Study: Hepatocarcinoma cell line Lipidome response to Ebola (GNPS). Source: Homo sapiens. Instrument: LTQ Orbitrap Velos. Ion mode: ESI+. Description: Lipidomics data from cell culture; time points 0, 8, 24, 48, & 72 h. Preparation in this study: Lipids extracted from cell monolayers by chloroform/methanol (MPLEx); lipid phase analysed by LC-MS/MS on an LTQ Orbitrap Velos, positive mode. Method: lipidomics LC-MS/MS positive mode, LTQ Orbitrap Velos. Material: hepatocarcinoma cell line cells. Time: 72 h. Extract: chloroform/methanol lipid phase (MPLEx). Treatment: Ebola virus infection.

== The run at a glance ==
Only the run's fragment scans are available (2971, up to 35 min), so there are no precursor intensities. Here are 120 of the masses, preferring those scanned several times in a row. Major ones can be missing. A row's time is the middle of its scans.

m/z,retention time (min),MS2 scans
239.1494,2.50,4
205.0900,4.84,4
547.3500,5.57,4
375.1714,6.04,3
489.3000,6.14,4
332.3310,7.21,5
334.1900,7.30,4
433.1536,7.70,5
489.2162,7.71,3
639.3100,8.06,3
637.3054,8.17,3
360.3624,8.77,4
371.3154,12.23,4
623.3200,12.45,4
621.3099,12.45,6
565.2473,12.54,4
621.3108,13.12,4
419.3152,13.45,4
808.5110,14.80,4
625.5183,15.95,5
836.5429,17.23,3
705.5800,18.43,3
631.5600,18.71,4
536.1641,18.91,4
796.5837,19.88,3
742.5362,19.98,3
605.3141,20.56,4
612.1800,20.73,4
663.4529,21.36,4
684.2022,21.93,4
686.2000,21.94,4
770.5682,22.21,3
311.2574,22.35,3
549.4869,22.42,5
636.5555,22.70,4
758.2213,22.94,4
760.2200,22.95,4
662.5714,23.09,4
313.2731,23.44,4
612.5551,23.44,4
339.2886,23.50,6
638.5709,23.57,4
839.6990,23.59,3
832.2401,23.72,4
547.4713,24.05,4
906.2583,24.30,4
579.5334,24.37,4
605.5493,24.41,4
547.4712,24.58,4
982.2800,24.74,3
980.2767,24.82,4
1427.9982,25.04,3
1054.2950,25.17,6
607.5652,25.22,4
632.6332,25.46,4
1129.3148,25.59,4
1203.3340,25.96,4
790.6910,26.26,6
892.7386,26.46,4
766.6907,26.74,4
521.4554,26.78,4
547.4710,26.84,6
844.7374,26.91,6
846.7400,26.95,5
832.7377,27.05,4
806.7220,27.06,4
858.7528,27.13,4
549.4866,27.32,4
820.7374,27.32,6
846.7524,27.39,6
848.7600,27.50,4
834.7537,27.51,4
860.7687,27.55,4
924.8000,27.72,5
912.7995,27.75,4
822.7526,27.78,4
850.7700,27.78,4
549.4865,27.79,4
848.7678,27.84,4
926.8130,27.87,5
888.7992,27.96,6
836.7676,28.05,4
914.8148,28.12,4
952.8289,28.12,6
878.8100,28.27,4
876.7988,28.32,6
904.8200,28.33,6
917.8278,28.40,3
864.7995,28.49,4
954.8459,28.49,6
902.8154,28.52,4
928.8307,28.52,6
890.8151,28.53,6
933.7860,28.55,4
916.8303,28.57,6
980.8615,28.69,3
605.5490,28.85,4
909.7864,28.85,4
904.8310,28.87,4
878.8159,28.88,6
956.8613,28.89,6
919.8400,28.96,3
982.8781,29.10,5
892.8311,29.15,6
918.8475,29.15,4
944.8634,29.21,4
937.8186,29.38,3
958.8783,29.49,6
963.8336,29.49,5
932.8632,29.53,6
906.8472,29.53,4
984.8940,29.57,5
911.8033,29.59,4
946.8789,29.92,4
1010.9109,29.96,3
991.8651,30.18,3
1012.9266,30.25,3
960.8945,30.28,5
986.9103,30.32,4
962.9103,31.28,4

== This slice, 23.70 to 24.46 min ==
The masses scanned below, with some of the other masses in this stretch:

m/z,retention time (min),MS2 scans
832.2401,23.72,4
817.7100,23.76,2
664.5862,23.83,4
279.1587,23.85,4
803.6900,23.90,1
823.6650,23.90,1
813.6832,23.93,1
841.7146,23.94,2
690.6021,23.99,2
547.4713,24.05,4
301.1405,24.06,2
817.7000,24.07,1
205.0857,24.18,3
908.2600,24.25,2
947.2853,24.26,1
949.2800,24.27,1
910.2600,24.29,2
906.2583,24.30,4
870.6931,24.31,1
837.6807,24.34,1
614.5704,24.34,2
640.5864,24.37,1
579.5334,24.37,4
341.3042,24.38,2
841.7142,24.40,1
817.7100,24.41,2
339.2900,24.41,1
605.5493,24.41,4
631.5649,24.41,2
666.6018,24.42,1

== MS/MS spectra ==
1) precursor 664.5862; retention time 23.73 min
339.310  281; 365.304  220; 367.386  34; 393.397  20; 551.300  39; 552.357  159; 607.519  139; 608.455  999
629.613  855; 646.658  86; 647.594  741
Best ion formula, uncertain: C41H78NO5+. A better scan would help confirm this. Some main peaks are unassigned, so the spectrum may be mixed.

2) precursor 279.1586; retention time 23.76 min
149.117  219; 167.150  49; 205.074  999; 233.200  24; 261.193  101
The ion is C16H23O4+. A better scan would help confirm this. Some main peaks are unassigned, so the spectrum may be mixed.

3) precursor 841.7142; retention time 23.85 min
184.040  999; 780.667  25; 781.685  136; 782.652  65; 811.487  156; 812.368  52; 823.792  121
Likely formula C49H97N2O6P ([M+H]+, ion C49H98N2O6P+). Confidence 0.82. Class: Sphingolipids.
Fragment ions: 781.685: C48H94O5P+ (CH4N2O lost); 184.040: C11H6NO2+

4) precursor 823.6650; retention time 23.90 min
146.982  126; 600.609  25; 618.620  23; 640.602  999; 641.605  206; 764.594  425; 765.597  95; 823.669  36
Likely formula C46H93N2O6P ([M+Na]+, ion C46H93N2NaO6P+). Confidence 0.91. Class: Sphingolipids.
Fragment ions: 823.669: C46H93N2NaO6P+ (precursor); 764.594: C43H84NNaO6P+ (C3H9N lost); 146.982: C2H5NaO4P+

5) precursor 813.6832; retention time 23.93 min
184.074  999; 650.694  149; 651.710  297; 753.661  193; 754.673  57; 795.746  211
Level 3: SM 42:2;O2 | C47H93N2O6P | [M+H]+.
Fragment ions: 753.661: C45H90N2O4P+ (C2H4O2 lost); 184.074: C5H15NO4P+

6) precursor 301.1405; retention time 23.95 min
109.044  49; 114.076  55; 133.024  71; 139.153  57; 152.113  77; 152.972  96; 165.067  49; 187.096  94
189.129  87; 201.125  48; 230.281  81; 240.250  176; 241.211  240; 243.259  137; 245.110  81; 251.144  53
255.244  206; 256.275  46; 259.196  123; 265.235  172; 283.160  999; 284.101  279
Best ion formula, uncertain: C16H22NaO4+. A better scan would help confirm this. Some main peaks are unassigned, so the spectrum may be mixed.

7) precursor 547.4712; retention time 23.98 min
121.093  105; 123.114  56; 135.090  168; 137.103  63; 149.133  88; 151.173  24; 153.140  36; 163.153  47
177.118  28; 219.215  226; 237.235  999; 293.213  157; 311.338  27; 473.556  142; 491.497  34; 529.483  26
Best ion formula, uncertain: C35H63O4+. A better scan would help confirm this. Some main peaks are unassigned, so the spectrum may be mixed.

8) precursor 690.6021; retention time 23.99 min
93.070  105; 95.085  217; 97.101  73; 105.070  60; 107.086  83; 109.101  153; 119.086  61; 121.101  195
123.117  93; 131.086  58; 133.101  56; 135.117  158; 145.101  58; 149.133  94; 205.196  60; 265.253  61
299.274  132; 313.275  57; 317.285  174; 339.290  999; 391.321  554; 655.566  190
Level 3: DG 18:1_22:3 | C43H76O5 | [M+NH4]+. Chain lengths come from the fragments; sn-positions and double-bond positions are open.
Fragment ions: 655.566: C43H75O4+ (H2O + NH3 lost); 391.321: C25H43O3+; 339.290: C21H39O3+; 317.285: C22H37O+; 313.275: C19H37O3+; 299.274: C22H35+; 265.253: C18H33O+; 205.196: C15H25+; 149.133: C11H17+; 145.101: C11H13+; 135.117: C10H15+; 133.101: C10H13+; 131.086: C10H11+; 123.117: C9H15+; 121.101: C9H13+; 119.086: C9H11+; 109.101: C8H13+; 107.086: C8H11+; 105.070: C8H9+; 97.101: C7H13+; 95.085: C7H11+; 93.070: C7H9+

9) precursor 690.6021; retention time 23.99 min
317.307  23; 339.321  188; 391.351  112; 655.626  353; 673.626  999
Best ion formula, uncertain: C43H80NO5+. Some main peaks are unassigned, so the spectrum may be mixed.

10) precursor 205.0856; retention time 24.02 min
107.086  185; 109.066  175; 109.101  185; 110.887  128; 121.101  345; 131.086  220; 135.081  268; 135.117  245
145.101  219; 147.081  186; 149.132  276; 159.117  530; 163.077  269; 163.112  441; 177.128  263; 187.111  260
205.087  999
Best ion formula, uncertain: C12H13O3+. A better scan would help confirm this.

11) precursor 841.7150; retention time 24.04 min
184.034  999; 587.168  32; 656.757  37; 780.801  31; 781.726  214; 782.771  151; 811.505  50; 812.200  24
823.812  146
Best ion formula, uncertain: C49H98N2O6P+. A better scan would help confirm this. Some main peaks are unassigned, so the spectrum may be mixed.

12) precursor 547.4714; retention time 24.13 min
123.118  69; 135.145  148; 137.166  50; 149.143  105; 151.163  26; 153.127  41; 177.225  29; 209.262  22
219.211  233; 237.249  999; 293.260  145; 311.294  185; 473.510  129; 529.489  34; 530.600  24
Best ion formula, uncertain: C35H63O4+. Some main peaks are unassigned, so the spectrum may be mixed.

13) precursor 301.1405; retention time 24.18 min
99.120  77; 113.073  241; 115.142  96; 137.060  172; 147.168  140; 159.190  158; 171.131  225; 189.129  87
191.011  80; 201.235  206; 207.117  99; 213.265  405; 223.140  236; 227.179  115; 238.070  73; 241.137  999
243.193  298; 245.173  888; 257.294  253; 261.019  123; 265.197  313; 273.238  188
The ion is C16H22NaO4+. This ion alone may not settle the call. Some main peaks are unassigned, so the spectrum may be mixed.

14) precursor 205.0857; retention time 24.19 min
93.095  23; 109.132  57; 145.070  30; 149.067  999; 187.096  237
The ion is C12H13O3+. A better scan would help confirm this. Some main peaks are unassigned, so the spectrum may be mixed.

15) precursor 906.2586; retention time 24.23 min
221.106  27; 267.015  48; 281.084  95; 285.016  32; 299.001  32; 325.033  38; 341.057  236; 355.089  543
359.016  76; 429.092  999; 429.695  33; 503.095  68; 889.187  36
Likely siloxane background ion. Confidence 0.95.

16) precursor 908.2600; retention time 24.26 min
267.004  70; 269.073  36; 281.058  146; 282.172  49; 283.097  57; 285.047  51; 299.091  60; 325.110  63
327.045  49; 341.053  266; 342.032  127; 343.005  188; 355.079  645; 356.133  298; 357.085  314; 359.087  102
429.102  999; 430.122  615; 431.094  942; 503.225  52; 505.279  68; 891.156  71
Likely siloxane background ion. A better scan would help confirm this. Confidence 0.93.

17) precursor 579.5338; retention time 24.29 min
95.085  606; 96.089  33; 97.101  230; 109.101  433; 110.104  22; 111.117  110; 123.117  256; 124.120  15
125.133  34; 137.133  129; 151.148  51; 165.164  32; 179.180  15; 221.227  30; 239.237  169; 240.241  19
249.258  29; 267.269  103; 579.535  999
Best ion formula, uncertain: C37H71O4+.
Fragment ions: 579.535: C37H71O4+ (precursor); 267.269: C18H35O+; 249.258: C18H33+; 239.237: C16H31O+; 221.227: C16H29+; 165.164: C12H21+; 151.148: C11H19+; 137.133: C10H17+; 125.133: C9H17+; 123.117: C9H15+; 111.117: C8H15+; 109.101: C8H13+; 97.101: C7H13+; 95.085: C7H11+

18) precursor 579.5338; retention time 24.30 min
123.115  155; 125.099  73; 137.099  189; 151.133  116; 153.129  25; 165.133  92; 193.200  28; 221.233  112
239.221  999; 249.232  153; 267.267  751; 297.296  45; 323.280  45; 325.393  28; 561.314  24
The ion is C37H71O4+. A better scan would help confirm this.

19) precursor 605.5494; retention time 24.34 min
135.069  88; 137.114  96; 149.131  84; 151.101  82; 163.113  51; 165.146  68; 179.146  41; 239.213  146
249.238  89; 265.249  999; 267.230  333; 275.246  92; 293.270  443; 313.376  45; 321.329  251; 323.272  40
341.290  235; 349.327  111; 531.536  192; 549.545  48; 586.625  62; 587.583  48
Best ion formula, uncertain: C39H73O4+.

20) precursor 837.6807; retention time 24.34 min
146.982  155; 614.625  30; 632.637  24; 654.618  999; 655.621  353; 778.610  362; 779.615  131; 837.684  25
Likely formula C47H95N2O6P ([M+Na]+, ion C47H95N2NaO6P+). Confidence 0.99. Class: Sphingolipids.
Fragment ions: 837.684: C47H95N2NaO6P+ (precursor); 778.610: C44H86NNaO6P+ (C3H9N lost); 146.982: C2H5NaO4P+

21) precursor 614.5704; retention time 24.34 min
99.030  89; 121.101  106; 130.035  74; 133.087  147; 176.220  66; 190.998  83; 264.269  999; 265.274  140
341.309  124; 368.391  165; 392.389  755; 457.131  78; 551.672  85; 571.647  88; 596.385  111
Best ion formula, uncertain: C37H76NO5+. A better scan would help confirm this.

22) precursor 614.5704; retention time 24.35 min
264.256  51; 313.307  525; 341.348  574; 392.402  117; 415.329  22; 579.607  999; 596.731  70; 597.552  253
Best ion formula, uncertain: C37H76NO5+. A better scan would help confirm this.

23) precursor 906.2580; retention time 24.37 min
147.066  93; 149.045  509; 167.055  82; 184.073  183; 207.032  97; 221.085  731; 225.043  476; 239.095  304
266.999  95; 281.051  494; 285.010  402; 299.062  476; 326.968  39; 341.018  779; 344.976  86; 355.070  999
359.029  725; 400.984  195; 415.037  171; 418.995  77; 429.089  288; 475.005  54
Fragments with one fitting formula: 149.045 C5H9O5+, 147.066 C6H11O4+.

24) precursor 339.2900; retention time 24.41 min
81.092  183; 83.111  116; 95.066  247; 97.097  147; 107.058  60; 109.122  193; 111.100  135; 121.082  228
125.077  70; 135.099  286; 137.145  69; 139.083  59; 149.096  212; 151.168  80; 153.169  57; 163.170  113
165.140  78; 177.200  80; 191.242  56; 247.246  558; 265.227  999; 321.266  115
Best ion formula, uncertain: C21H39O3+. A better scan would help confirm this. Some main peaks are unassigned, so the spectrum may be mixed.

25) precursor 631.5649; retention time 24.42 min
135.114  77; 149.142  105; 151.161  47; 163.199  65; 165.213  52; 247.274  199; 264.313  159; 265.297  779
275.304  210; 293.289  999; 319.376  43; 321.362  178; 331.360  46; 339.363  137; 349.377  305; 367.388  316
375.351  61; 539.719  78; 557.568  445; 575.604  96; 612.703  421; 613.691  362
Best ion formula, uncertain: C41H75O4+. Some main peaks are unassigned, so the spectrum may be mixed.

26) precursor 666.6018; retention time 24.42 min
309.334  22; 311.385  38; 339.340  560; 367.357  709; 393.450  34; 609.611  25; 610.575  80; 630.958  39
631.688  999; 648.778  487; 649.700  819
The ion is C41H80NO5+. A better scan would help confirm this. Some main peaks are unassigned, so the spectrum may be mixed.

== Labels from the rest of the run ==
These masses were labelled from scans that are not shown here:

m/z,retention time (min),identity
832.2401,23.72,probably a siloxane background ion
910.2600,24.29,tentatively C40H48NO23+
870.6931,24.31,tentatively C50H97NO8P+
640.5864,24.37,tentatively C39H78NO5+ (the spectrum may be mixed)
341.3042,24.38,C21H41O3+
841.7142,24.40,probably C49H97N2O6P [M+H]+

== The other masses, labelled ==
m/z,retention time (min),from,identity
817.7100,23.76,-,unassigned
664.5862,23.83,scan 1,tentatively C41H78NO5+ (the spectrum may be mixed)
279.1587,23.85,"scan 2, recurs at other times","probably C16H23O4+ (the spectrum may be mixed) (perhaps background, or a peak's tail)"
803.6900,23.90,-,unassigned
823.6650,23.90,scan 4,probably C46H93N2O6P [M+Na]+
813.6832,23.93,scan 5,"SM 42:2;O2, C47H93N2O6P [M+H]+"
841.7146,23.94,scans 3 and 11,probably C49H97N2O6P [M+H]+
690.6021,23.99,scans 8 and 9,"DG 18:1_22:3, C43H76O5 [M+NH4]+"
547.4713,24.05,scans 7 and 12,tentatively C35H63O4+ (the spectrum may be mixed)
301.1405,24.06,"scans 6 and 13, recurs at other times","tentatively C16H22NaO4+ (the spectrum may be mixed) (perhaps background, or a peak's tail)"
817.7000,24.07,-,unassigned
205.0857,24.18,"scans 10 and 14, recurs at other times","tentatively C12H13O3+ (perhaps background, or a peak's tail)"
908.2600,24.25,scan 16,probably a siloxane background ion
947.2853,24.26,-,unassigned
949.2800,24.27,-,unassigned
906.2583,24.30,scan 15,probably a siloxane background ion
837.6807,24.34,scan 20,probably C47H95N2O6P [M+Na]+
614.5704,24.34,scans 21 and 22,tentatively C37H76NO5+
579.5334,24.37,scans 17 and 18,tentatively C37H71O4+
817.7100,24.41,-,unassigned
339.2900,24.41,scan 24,tentatively C21H39O3+ (the spectrum may be mixed)
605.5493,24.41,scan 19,tentatively C39H73O4+
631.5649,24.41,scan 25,tentatively C41H75O4+ (the spectrum may be mixed)
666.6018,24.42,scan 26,probably C41H80NO5+ (the spectrum may be mixed)